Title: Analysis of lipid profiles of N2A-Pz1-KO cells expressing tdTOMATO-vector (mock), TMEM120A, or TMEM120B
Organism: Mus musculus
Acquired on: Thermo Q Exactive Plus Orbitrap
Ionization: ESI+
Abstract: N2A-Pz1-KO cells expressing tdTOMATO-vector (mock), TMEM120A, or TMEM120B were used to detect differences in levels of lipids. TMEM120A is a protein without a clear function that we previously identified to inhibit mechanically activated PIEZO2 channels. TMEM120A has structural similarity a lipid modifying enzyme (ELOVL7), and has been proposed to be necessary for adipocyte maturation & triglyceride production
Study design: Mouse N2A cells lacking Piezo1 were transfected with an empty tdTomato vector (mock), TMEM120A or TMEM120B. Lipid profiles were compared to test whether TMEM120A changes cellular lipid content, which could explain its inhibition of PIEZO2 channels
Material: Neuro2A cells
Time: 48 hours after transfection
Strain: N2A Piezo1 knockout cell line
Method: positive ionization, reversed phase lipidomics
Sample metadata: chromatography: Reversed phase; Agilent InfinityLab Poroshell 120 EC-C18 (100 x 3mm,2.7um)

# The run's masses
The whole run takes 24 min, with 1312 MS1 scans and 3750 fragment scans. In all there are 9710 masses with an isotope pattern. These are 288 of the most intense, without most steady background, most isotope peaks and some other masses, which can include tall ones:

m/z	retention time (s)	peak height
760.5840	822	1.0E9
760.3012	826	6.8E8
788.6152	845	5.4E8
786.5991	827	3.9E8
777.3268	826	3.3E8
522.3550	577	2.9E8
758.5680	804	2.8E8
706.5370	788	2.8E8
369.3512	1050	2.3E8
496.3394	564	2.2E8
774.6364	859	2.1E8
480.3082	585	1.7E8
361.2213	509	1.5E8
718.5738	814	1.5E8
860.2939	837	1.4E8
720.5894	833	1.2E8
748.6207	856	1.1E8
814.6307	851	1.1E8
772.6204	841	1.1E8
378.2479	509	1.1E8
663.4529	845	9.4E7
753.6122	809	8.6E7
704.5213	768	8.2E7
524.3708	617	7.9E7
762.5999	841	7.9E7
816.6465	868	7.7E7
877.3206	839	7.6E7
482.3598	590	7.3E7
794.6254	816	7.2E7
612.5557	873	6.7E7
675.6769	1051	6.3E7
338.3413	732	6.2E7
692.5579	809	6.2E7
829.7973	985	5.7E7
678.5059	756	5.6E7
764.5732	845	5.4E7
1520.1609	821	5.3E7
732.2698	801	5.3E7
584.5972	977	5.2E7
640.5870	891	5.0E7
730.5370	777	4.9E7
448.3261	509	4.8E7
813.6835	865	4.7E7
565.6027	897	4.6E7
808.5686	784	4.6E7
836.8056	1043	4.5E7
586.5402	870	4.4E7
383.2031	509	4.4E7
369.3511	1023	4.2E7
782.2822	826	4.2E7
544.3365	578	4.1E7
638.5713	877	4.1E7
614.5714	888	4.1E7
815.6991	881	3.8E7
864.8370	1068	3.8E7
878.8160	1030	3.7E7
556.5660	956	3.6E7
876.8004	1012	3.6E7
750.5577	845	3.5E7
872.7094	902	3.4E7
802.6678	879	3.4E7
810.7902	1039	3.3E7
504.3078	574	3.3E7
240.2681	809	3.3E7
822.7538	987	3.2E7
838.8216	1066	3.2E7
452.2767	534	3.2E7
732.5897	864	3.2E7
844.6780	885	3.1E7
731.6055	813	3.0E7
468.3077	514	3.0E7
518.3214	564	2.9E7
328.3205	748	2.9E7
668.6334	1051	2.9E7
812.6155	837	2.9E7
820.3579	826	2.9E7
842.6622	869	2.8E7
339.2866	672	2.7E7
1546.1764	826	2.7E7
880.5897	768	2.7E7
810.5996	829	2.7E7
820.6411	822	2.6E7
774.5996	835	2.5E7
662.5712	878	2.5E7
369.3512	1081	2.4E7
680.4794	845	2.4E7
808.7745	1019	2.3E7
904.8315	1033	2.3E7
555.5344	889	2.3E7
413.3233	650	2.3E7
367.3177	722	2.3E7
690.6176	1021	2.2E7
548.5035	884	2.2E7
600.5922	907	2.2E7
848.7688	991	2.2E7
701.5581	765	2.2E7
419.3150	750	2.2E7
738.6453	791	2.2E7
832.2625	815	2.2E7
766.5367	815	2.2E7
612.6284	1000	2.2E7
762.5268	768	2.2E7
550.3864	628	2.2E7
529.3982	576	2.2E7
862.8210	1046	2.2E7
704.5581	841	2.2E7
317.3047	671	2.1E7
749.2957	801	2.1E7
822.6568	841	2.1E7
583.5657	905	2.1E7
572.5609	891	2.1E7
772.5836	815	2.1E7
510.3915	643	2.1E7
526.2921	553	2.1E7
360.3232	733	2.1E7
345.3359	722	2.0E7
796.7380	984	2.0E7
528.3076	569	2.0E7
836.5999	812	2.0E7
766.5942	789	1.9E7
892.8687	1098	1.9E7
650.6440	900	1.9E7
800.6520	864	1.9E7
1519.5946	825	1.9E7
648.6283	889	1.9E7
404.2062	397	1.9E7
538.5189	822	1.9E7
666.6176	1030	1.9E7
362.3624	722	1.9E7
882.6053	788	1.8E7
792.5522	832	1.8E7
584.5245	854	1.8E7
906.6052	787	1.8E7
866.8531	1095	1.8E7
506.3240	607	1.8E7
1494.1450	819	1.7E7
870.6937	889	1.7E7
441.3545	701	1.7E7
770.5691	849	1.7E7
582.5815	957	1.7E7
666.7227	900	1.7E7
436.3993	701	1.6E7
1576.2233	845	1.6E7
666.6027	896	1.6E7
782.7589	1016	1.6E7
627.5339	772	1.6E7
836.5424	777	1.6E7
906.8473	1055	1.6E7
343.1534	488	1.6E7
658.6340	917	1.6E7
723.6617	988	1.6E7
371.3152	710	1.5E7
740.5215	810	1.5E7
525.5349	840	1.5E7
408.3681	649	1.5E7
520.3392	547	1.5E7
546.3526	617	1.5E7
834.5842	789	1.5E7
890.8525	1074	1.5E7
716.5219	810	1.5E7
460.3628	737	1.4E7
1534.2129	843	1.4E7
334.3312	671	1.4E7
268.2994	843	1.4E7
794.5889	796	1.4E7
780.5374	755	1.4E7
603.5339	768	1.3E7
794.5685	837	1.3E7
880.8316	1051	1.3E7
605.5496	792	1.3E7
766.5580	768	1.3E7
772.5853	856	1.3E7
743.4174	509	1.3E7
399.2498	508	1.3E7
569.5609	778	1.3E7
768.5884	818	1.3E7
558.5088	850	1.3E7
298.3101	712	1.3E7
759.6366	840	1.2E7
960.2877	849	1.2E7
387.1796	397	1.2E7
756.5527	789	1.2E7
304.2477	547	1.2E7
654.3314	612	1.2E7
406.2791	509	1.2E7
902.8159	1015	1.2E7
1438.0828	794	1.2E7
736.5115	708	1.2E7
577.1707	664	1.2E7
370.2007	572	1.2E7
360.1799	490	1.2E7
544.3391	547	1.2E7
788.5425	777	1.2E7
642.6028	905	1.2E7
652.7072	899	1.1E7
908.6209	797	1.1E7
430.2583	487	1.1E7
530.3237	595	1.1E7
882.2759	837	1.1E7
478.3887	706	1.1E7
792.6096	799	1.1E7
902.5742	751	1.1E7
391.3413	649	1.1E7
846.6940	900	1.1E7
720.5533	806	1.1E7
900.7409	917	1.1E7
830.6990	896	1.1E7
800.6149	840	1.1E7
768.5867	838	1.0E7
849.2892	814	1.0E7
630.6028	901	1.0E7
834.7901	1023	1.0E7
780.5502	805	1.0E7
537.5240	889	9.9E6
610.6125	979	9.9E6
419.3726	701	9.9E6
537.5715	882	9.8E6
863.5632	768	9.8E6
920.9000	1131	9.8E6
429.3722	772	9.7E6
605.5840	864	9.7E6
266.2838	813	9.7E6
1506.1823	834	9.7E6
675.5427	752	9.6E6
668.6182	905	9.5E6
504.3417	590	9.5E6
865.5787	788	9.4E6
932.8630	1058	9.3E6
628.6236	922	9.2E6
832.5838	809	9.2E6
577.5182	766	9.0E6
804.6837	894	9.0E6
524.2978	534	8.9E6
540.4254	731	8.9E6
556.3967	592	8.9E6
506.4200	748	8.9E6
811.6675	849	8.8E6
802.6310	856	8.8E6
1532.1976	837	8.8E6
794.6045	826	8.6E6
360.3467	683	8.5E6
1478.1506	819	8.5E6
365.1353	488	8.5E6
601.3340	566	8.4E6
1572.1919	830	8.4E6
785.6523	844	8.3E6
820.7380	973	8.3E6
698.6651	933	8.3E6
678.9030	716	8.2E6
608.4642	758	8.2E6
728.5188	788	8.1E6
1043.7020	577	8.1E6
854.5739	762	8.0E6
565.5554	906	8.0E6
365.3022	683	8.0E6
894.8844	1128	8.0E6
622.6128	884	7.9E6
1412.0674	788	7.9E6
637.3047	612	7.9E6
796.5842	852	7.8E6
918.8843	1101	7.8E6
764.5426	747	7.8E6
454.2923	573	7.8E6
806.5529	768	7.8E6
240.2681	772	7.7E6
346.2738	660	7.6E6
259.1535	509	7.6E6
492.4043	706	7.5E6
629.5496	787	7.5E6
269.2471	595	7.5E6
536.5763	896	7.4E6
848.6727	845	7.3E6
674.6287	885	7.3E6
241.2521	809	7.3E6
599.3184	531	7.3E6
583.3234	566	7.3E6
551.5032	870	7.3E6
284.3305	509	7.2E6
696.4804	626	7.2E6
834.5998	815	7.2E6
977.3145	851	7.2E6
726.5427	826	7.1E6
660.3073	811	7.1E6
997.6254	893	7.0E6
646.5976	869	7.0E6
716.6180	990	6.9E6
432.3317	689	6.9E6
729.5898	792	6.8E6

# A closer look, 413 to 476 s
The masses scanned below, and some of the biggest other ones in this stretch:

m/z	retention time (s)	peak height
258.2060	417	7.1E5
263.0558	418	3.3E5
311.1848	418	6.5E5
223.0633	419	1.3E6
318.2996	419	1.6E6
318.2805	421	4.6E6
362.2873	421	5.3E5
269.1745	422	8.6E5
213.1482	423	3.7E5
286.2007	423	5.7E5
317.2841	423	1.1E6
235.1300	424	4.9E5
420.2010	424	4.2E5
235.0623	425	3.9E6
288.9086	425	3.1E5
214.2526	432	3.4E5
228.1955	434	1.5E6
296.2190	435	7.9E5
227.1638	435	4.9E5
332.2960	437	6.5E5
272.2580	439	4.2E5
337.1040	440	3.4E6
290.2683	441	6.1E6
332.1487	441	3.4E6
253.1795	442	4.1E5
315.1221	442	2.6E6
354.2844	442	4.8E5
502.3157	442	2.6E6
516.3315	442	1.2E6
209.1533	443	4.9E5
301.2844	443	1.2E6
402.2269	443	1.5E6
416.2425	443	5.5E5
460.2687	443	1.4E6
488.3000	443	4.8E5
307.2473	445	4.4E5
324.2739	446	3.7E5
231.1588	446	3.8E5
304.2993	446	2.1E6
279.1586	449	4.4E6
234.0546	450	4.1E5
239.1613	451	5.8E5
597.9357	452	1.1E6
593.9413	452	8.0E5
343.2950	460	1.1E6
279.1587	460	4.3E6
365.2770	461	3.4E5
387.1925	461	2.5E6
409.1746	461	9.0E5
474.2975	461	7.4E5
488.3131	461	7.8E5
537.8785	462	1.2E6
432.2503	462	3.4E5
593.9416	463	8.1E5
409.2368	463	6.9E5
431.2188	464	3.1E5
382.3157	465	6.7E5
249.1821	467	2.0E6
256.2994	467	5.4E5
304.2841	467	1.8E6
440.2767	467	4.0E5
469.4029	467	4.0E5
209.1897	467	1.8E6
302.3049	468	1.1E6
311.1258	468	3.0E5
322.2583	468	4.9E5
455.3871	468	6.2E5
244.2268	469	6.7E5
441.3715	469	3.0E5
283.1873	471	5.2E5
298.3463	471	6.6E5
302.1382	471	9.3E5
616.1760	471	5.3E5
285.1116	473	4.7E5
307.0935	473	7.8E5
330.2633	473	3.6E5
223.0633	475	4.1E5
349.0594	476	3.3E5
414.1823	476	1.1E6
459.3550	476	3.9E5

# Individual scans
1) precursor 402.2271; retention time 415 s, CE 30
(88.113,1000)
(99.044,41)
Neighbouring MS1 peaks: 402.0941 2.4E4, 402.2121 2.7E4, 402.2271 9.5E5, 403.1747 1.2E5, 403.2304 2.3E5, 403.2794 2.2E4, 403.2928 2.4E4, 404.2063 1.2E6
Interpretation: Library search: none. Candidate ion formulas, none certain: C23H32NO5+ 0.85. Under C23H32NO5+: fragment formulas: 99.044 C5H7O2+, 88.113 C5H14N+.

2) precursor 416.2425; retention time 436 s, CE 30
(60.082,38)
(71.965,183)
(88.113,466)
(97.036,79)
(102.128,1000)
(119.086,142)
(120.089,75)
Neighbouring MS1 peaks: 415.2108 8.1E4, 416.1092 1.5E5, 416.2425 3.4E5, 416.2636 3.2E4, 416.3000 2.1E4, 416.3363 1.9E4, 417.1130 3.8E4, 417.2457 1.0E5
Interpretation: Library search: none. Candidate ion formulas, none certain: C24H34NO5+ 0.74. By mass alone: 119.086 C9H11+, 102.128 C6H16N+, 88.113 C5H14N+.

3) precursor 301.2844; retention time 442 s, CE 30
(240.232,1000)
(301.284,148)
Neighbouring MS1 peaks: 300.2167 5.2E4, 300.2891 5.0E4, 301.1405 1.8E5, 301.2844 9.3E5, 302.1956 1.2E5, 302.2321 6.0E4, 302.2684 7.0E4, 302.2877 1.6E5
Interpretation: Ion formula C17H37N2O2+; adduct and structure open.

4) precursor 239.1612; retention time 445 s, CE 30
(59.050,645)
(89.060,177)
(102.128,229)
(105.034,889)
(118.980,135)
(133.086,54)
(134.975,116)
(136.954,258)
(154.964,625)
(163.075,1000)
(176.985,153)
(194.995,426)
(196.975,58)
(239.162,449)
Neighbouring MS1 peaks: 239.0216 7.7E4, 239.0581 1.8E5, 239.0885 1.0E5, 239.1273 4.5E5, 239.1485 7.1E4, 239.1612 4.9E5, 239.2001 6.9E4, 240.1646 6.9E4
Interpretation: Tentative composition C12H24NaO3+. The call may need more than this one scan. Some main peaks are unassigned, so the spectrum may be mixed. The spectrum may be mixed.

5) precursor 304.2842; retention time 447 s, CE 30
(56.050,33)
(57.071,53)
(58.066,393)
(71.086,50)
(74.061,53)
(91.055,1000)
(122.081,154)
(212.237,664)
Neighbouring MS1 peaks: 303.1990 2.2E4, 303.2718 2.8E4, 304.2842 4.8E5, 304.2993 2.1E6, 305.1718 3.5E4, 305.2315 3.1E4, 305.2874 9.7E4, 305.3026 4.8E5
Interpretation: [M+H]+ of C17H37NO3; a weak lead is N,N-bis(2-hydroxyethyl)tridecan-1-amine oxide, CCCCCCCCCCCCC[N+]([O-])(CCO)CCO or something close to it. The spectrum may be mixed.
Peak formulas, by exact mass: 57.071 = C4H9+; 58.066 = C3H8N+; 71.086 = C5H11+; 74.061 = C3H8NO+; 91.055 = C7H7+; 122.081 = C4H12NO3+; 212.237 = C14H30N+ (C3H8O3 lost)

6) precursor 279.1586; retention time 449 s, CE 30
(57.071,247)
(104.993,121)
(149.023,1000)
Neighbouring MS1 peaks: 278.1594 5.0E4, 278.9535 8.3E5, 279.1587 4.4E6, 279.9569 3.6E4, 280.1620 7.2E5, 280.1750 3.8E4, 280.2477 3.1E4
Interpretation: [M+H]+ of C16H22O4; a weak lead is Dibutyl phthalate, CCCCOC(=O)c1ccccc1C(=O)OCCCC or something close to it.
Peak formulas, by exact mass: 57.071 = C4H9+; 149.023 = C8H5O3+

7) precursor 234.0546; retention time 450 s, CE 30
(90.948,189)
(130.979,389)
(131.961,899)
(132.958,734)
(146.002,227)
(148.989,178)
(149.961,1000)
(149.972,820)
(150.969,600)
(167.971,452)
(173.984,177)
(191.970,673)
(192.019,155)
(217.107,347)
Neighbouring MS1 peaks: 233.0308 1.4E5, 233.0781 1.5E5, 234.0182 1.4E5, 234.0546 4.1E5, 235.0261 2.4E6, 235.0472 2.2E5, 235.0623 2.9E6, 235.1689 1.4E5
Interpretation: Likely iron adduct ion: FeC8H18O4+. The spectrum may be mixed.

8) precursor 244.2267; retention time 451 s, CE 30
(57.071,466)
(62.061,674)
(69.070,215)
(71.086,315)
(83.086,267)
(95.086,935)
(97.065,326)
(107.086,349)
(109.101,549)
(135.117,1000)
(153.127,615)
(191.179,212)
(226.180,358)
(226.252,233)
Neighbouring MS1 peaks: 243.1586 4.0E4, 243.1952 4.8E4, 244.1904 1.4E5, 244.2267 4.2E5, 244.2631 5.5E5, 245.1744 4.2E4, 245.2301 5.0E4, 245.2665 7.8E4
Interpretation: Ion formula C14H30NO2+; adduct and structure open. The spectrum may be mixed.
Peak formulas, by exact mass: 57.071 = C4H9+; 69.070 = C5H9+; 71.086 = C5H11+; 83.086 = C6H11+; 95.086 = C7H11+; 97.065 = C6H9O+; 107.086 = C8H11+; 109.101 = C8H13+; 191.179 = C14H23+ (2 H2O + NH3 lost)

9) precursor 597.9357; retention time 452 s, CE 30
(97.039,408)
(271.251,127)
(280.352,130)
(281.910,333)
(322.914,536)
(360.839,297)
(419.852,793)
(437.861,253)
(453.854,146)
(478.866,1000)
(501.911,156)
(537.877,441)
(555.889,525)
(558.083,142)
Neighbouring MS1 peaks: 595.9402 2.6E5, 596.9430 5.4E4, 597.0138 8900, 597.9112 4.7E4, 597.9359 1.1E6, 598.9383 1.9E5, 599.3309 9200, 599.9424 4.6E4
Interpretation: Likely inorganic or metal-containing ion.

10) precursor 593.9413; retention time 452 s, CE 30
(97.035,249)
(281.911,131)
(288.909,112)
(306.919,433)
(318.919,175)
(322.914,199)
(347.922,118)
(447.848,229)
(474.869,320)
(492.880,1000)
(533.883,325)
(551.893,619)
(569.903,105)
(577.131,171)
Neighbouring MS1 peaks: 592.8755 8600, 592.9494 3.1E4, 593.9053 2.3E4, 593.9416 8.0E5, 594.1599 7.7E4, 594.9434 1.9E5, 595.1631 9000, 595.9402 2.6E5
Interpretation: Likely inorganic or metal-containing ion.

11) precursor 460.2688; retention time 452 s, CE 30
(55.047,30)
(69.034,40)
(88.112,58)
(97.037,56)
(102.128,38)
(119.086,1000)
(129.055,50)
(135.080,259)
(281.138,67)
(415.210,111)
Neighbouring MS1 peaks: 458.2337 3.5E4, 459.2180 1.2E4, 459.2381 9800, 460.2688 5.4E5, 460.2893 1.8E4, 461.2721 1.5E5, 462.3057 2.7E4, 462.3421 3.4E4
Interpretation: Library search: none. Candidate ion formulas, none certain: C26H38NO6+ 0.86. Under C26H38NO6+: assigned ions: 135.080 C9H11O+, 129.055 C6H9O3+, 119.086 C9H11+, 88.112 C5H14N+, 69.034 C4H5O+.

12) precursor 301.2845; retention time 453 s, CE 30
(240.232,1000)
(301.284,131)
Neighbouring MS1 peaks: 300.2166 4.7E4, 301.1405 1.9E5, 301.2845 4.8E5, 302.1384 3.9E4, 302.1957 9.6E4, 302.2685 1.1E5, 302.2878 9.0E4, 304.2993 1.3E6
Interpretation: Ion formula C17H37N2O2+; adduct and structure open.

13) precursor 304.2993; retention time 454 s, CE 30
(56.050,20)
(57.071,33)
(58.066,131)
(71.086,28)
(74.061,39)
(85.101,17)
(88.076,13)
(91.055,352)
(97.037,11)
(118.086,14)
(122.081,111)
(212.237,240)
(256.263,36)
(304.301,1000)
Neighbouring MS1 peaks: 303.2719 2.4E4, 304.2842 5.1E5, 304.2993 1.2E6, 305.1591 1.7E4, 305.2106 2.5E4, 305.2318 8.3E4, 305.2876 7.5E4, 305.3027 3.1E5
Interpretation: [M]+ of C21H38N: Benzododecinium, CCCCCCCCCCCC[N+](C)(C)Cc1ccccc1, or an isomer much like it. Class: Benzene and substituted derivatives.
Peak formulas, by exact mass: 56.050 = C3H6N+; 57.071 = C4H9+; 58.066 = C3H8N+; 71.086 = C5H11+; 85.101 = C6H13+; 91.055 = C7H7+; 212.237 = C14H30N+ (C7H8 lost); 304.301 = C21H38N+ (precursor)

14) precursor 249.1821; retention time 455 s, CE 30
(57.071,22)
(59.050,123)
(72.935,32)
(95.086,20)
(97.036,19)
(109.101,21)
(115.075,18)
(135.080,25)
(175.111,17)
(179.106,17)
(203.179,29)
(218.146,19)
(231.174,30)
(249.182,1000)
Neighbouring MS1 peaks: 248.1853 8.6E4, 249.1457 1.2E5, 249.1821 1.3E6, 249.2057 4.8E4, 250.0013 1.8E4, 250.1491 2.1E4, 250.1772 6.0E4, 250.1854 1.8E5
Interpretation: Appears at about the same time as scan 8, and together they fit one molecule, C14H26O2, as [M+NH4]+ there and [M+Na]+ here. That would make the ion C14H26NaO2+.

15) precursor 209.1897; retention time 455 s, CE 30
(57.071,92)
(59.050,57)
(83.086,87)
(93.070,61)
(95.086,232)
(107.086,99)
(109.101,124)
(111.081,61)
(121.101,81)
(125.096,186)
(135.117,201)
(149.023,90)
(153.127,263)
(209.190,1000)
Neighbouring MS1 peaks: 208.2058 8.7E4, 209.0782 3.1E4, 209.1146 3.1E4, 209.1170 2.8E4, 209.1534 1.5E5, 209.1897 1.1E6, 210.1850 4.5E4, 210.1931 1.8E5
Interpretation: Comes out with scan 8, and the two masses fit one molecule, C14H26O2, as [M+NH4]+ there and [M+H-H2O]+ here. That would make the ion C14H25O+.
Peak formulas, by exact mass: 57.071 = C4H9+; 59.050 = C3H7O+; 83.086 = C6H11+; 93.070 = C7H9+; 95.086 = C7H11+; 107.086 = C8H11+; 109.101 = C8H13+; 111.081 = C7H11O+ (C7H14 lost); 121.101 = C9H13+ (C5H12O lost); 125.096 = C8H13O+ (C6H12 lost); 135.117 = C10H15+ (C4H10O lost); 153.127 = C10H17O+ (C4H8 lost); 209.190 = C14H25O+ (precursor)

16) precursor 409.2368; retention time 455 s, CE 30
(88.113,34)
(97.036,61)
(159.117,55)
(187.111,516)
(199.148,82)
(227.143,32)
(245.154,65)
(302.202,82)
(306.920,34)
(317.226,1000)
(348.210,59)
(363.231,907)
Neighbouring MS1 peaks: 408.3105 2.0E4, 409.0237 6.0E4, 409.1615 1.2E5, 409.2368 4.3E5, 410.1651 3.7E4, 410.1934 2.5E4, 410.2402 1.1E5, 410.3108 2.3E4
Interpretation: Ion formula C26H33O4+; adduct and structure open.

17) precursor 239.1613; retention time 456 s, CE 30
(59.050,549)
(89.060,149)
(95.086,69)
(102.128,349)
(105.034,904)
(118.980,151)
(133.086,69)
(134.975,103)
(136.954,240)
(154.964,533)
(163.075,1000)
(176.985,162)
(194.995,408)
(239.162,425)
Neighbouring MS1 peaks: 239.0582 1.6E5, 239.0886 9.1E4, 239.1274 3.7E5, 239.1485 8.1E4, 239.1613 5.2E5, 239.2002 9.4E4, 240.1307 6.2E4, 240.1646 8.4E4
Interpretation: Tentative composition C12H24NaO3+. The call may need more than this one scan. Some main peaks are unassigned, so the spectrum may be mixed. The spectrum may be mixed.

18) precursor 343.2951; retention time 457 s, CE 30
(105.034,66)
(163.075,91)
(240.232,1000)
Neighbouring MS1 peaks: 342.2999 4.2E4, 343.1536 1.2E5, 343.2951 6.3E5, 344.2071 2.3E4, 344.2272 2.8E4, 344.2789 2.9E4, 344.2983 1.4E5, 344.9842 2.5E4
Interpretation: Ion formula C19H39N2O3+; adduct and structure open.

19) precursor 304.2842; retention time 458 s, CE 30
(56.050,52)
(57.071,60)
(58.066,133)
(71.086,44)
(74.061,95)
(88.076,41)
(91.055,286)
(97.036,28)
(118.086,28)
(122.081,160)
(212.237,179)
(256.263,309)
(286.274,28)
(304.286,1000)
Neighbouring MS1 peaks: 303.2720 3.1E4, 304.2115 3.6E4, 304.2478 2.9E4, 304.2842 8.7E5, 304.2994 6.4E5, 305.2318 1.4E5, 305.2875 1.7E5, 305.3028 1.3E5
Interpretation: Ion formula C17H38NO3+; adduct and structure open. Class: Organonitrogen compounds.
Peak formulas, by exact mass: 56.050 = C3H6N+; 57.071 = C4H9+; 58.066 = C3H8N+; 71.086 = C5H11+; 74.061 = C3H8NO+; 88.076 = C4H10NO+; 91.055 = C7H7+; 118.086 = C5H12NO2+; 122.081 = C4H12NO3+; 212.237 = C14H30N+ (C3H8O3 lost); 304.286 = C17H38NO3+ (precursor)

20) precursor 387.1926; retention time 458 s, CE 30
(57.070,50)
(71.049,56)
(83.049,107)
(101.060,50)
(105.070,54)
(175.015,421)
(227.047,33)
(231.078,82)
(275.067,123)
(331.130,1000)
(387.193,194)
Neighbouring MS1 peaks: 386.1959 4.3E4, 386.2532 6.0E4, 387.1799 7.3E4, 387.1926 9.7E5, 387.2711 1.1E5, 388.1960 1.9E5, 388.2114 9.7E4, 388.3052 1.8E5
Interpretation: Tentative composition C21H27N2O5+.
Peak formulas, by exact mass: 57.070 = C4H9+; 71.049 = C4H7O+; 83.049 = C5H7O+; 101.060 = C5H9O2+; 105.070 = C8H9+; 231.078 = C12H11N2O3+; 275.067 = C13H11N2O5+; 331.130 = C17H19N2O5+ (C4H8 lost); 387.193 = C21H27N2O5+ (precursor)

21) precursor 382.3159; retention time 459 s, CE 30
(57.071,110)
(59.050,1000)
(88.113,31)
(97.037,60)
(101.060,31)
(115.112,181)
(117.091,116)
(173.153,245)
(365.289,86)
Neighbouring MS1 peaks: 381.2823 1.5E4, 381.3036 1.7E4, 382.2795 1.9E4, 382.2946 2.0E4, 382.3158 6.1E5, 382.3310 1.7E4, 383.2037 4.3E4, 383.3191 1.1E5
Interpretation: Likely formula C19H40O6 ([M+NH4]+, ion C19H44NO6+).
Peak formulas, by exact mass: 57.071 = C4H9+; 59.050 = C3H7O+; 115.112 = C7H15O+; 117.091 = C6H13O2+; 173.153 = C10H21O2+
Possible structures for C19H40O6 [M+NH4]+ (probability): 5,8,11,14-tetramethyl-4,7,10,13,16-pentaoxaicosan-2-ol, CCCCOCC(C)OCC(C)OCC(C)OCC(C)OCC(C)O, p=21%; CCCCOC(C)COC(C)COC(C)COC(C)COC(C)CO, p=10%; CC(C)COC(C)COC(C)COC(C)COC(C)COC(C)CO, p=6%; other, p=63%

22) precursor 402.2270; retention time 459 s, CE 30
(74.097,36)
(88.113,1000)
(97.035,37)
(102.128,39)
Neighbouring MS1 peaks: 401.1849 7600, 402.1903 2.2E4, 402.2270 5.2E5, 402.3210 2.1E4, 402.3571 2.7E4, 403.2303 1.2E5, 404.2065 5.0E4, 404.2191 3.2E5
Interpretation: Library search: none. Candidate ion formulas, none certain: C23H32NO5+ 0.86. By mass alone: 88.113 C5H14N+.

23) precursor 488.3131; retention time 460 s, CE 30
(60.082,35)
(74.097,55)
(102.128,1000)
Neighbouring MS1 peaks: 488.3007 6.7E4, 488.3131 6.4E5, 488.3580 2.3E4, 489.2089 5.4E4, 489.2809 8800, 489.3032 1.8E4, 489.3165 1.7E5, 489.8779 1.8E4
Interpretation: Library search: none. No formula scored well. By mass alone: 102.128 C6H16N+, 74.097 C4H12N+.

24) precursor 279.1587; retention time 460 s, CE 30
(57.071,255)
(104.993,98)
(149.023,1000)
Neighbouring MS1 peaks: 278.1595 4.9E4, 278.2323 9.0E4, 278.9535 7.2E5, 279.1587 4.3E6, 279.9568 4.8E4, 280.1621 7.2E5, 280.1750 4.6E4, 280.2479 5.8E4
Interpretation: [M+H]+ of C16H22O4; a weak lead is Dibutyl phthalate, CCCCOC(=O)c1ccccc1C(=O)OCCCC or something close to it.
Peak formulas, by exact mass: 57.071 = C4H9+; 149.023 = C8H5O3+

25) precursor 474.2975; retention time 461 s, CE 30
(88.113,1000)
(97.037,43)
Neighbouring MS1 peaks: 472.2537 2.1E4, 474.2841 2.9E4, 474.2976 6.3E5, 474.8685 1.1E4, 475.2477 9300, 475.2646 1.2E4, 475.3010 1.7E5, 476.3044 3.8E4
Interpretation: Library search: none. Candidate ion formulas, none certain: C24H45NO6P+ 0.53. Top candidate: [M+H]+ of C24H44NO6P. By mass alone: 88.113 C5H14N+.

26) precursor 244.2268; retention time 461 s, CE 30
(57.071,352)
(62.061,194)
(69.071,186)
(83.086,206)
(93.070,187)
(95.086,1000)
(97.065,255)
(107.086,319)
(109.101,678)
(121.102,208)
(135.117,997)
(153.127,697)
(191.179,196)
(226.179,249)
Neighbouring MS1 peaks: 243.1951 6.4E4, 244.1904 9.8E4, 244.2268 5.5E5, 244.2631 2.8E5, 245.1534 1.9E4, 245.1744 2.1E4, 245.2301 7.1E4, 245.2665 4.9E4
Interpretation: Likely formula C14H26O2 ([M+NH4]+, ion C14H30NO2+).
Peak formulas, by exact mass: 57.071 = C4H9+; 69.071 = C5H9+; 83.086 = C6H11+; 93.070 = C7H9+; 95.086 = C7H11+; 97.065 = C6H9O+; 107.086 = C8H11+; 109.101 = C8H13+; 121.102 = C9H13+; 191.179 = C14H23+ (2 H2O + NH3 lost)

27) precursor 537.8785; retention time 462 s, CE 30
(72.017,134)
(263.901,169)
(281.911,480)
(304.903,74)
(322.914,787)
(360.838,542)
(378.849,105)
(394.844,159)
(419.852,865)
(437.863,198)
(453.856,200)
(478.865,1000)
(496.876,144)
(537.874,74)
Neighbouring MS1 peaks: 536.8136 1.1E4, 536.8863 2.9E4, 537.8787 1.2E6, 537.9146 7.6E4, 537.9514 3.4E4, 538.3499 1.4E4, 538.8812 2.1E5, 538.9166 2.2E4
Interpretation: Likely inorganic or metal-containing ion.

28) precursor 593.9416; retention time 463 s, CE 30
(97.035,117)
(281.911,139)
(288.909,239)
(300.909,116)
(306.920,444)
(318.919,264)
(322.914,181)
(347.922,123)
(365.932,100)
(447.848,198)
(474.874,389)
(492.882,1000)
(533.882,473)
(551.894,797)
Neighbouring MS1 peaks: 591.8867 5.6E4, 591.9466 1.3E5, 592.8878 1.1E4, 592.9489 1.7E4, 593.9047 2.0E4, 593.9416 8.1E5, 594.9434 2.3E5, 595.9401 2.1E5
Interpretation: Likely inorganic or metal-containing ion.

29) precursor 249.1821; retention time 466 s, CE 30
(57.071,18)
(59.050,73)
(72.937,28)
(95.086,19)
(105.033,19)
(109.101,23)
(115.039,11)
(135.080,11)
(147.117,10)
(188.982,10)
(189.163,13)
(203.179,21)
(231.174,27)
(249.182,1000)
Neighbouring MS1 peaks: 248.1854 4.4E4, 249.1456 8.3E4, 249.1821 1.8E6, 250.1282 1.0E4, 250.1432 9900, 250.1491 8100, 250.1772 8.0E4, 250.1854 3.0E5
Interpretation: Appears at about the same time as scan 26, and the two masses fit one molecule, C14H26O2, as [M+NH4]+ there and [M+Na]+ here. That would make the ion C14H26NaO2+.
Peak formulas, by exact mass: 57.071 = C4H9+; 59.050 = C3H7O+; 95.086 = C7H11+; 109.101 = C8H13+; 147.117 = C11H15+; 189.163 = C14H21+; 249.182 = C14H26NaO2+ (precursor)

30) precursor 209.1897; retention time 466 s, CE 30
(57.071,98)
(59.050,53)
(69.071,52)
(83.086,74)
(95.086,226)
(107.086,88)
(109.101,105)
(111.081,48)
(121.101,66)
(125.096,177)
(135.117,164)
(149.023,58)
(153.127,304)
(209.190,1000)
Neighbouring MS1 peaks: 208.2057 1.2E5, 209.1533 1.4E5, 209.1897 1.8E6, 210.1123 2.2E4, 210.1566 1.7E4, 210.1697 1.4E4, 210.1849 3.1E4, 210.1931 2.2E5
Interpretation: Appears at about the same time as scan 26, and the two masses fit one molecule, C14H26O2, as [M+NH4]+ there and [M+H-H2O]+ here. The ion is then C14H25O+.
Peak formulas, by exact mass: 57.071 = C4H9+; 59.050 = C3H7O+; 69.071 = C5H9+; 83.086 = C6H11+; 95.086 = C7H11+; 107.086 = C8H11+; 109.101 = C8H13+; 111.081 = C7H11O+ (C7H14 lost); 121.101 = C9H13+ (C5H12O lost); 125.096 = C8H13O+ (C6H12 lost); 135.117 = C10H15+ (C4H10O lost); 153.127 = C10H17O+ (C4H8 lost); 209.190 = C14H25O+ (precursor)

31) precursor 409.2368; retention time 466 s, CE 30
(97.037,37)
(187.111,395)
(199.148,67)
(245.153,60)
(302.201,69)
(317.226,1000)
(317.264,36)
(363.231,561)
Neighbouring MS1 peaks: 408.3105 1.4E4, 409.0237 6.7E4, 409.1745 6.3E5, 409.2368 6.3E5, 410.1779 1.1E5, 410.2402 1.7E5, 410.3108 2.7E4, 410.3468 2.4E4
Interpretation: Ion formula C26H33O4+; adduct and structure open. The spectrum may be mixed.

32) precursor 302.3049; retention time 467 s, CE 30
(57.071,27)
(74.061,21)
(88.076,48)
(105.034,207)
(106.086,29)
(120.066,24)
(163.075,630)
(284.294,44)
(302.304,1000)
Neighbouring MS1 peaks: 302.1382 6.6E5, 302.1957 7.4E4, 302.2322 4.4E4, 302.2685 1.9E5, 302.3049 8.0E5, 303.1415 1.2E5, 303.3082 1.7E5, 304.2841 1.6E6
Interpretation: Ion formula C18H40NO2+; adduct and structure open. The spectrum may be mixed.

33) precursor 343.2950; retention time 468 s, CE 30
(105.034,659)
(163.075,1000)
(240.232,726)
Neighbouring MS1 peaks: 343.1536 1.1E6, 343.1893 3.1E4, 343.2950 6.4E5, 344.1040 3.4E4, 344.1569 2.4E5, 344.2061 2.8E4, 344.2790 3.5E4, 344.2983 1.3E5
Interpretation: Ion formula C19H39N2O3+; adduct and structure open.
Peak formulas, by exact mass: 105.034 = C7H5O+; 163.075 = C10H11O2+

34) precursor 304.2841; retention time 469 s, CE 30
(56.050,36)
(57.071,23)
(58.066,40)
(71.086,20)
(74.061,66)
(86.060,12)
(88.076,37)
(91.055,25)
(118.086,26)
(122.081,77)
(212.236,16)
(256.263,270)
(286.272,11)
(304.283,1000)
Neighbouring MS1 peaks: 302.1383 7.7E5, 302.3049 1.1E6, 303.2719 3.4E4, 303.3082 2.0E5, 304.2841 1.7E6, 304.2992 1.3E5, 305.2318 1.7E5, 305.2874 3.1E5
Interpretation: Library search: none. No formula scored well. By mass alone: 122.081 C4H12NO3+, 118.086 C5H12NO2+, 91.055 C7H7+, 88.076 C4H10NO+, 74.061 C3H8NO+, 71.086 C5H11+.

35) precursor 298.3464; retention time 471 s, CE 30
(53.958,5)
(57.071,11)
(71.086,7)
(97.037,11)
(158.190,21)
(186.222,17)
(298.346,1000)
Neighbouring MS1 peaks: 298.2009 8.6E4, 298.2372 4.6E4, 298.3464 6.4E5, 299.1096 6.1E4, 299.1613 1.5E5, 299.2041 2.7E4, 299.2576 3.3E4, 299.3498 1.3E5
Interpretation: Ion formula C20H44N+; adduct and structure open. Class: Organonitrogen compounds.
Peak formulas, by exact mass: 57.071 = C4H9+; 71.086 = C5H11+; 158.190 = C10H24N+; 186.222 = C12H28N+; 298.346 = C20H44N+ (precursor)

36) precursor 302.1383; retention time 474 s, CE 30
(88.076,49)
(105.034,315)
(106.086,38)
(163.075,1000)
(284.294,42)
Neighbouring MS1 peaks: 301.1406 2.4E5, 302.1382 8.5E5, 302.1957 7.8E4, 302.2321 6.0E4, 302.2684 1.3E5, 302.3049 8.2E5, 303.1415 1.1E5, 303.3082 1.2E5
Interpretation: [M+NH4]+ of C17H16O4, probably CC(COC(=O)c1ccccc1)OC(=O)c1ccccc1. The spectrum may be mixed.
Peak formulas, by exact mass: 105.034 = C7H5O+ benzoyl; 163.075 = C10H11O2+
Possible structures for C17H16O4 [M+NH4]+ (probability): CC(COC(=O)c1ccccc1)OC(=O)c1ccccc1, p=79%; other, p=21%

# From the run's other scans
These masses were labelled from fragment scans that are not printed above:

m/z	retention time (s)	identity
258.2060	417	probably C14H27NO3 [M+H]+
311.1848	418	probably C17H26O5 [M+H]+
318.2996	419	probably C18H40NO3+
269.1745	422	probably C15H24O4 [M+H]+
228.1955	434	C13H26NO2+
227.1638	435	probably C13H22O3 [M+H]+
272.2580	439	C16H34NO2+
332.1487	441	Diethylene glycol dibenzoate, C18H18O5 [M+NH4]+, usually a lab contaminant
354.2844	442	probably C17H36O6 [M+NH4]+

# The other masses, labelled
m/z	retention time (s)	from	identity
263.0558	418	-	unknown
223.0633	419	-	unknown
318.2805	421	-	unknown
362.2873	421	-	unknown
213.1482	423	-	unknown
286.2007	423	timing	probably [M+NH4]+ of the molecule that gives 269.1745 (C15H24O4)
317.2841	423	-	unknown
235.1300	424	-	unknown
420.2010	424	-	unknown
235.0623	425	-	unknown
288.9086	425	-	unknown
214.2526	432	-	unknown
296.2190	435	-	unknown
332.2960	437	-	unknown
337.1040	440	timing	probably [M+Na]+ of the molecule that gives 332.1487 (Diethylene glycol dibenzoate), usually a lab contaminant
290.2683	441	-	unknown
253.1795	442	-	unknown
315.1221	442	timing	probably [M+H]+ of the molecule that gives 332.1487 (Diethylene glycol dibenzoate), usually a lab contaminant
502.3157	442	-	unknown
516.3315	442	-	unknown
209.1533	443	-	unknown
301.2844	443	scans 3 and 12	probably C17H37N2O2+
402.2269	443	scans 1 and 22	unknown
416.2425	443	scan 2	unknown
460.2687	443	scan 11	unknown
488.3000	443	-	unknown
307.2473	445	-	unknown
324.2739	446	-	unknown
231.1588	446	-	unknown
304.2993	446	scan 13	Benzododecinium or an isomer, C21H38N [M]+, usually a lab contaminant
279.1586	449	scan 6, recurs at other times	tentatively Dibutyl phthalate or an isomer, C16H22O4 [M+H]+, usually a lab contaminant (perhaps background, or a peak's tail)
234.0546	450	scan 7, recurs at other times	probably an iron adduct ion (perhaps background, or a peak's tail)
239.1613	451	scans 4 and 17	tentatively C12H24NaO3+ (the spectrum may be mixed)
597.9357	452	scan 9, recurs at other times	probably an inorganic or metal-containing ion (perhaps background, or a peak's tail)
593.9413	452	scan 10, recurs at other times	probably an inorganic or metal-containing ion (perhaps background, or a peak's tail)
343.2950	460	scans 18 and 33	probably C19H39N2O3+
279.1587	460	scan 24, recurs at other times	tentatively Dibutyl phthalate or an isomer, C16H22O4 [M+H]+, usually a lab contaminant (perhaps background, or a peak's tail)
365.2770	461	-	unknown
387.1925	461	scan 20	tentatively C21H27N2O5+
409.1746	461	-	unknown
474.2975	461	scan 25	unknown
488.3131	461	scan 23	unknown
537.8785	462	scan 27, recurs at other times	probably an inorganic or metal-containing ion (perhaps background, or a peak's tail)
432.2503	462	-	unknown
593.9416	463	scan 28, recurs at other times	probably an inorganic or metal-containing ion (perhaps background, or a peak's tail)
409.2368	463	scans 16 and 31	probably C26H33O4+
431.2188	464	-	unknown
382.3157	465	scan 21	probably C19H40O6 [M+NH4]+
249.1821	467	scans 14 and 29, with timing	probably [M+Na]+ of the molecule that gives 244.2268 (C14H26O2)
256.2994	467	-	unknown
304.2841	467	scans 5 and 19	tentatively N,N-bis(2-hydroxyethyl)tridecan-1-amine oxide or an isomer, C17H37NO3 [M+H]+ (the spectrum may be mixed), usually a lab contaminant
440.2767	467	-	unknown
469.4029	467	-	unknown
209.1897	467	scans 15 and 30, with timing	probably [M+H-H2O]+ of the molecule that gives 244.2268 (C14H26O2)
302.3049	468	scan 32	probably C18H40NO2+ (the spectrum may be mixed)
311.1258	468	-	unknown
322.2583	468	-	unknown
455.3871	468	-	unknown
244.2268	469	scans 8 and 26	probably C14H26O2 [M+NH4]+
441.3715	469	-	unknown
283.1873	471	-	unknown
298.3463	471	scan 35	C20H44N+
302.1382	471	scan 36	likely CC(COC(=O)c1ccccc1)OC(=O)c1ccccc1, C17H16O4 [M+NH4]+ (the spectrum may be mixed), usually a lab contaminant
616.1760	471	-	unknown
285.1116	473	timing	probably [M+H]+ of the molecule that gives 302.1382 (likely CC(COC(=O)c1ccccc1)OC(=O)c1ccccc1), usually a lab contaminant
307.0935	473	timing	probably [M+Na]+ of the molecule that gives 302.1382 (likely CC(COC(=O)c1ccccc1)OC(=O)c1ccccc1), usually a lab contaminant
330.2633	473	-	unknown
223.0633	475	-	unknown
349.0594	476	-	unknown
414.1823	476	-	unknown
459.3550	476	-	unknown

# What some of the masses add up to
- At 422 s, 2 masses probably come from one molecule, C15H24O4: 269.1745 [M+H]+ and 286.2007 [M+NH4]+.
- At 441 s, 3 masses probably come from one molecule, Diethylene glycol dibenzoate (C18H18O5), usually a lab contaminant: 332.1487 [M+NH4]+, 315.1221 [M+H]+ and 337.1040 [M+Na]+.
- At 469 s, 3 masses probably come from one molecule, C14H26O2: 244.2268 [M+NH4]+, 249.1821 [M+Na]+ and 209.1897 [M+H-H2O]+.
- At 471 s, 3 masses probably come from one molecule, likely CC(COC(=O)c1ccccc1)OC(=O)c1ccccc1 (C17H16O4), usually a lab contaminant: 302.1382 [M+NH4]+, 285.1116 [M+H]+ and 307.0935 [M+Na]+.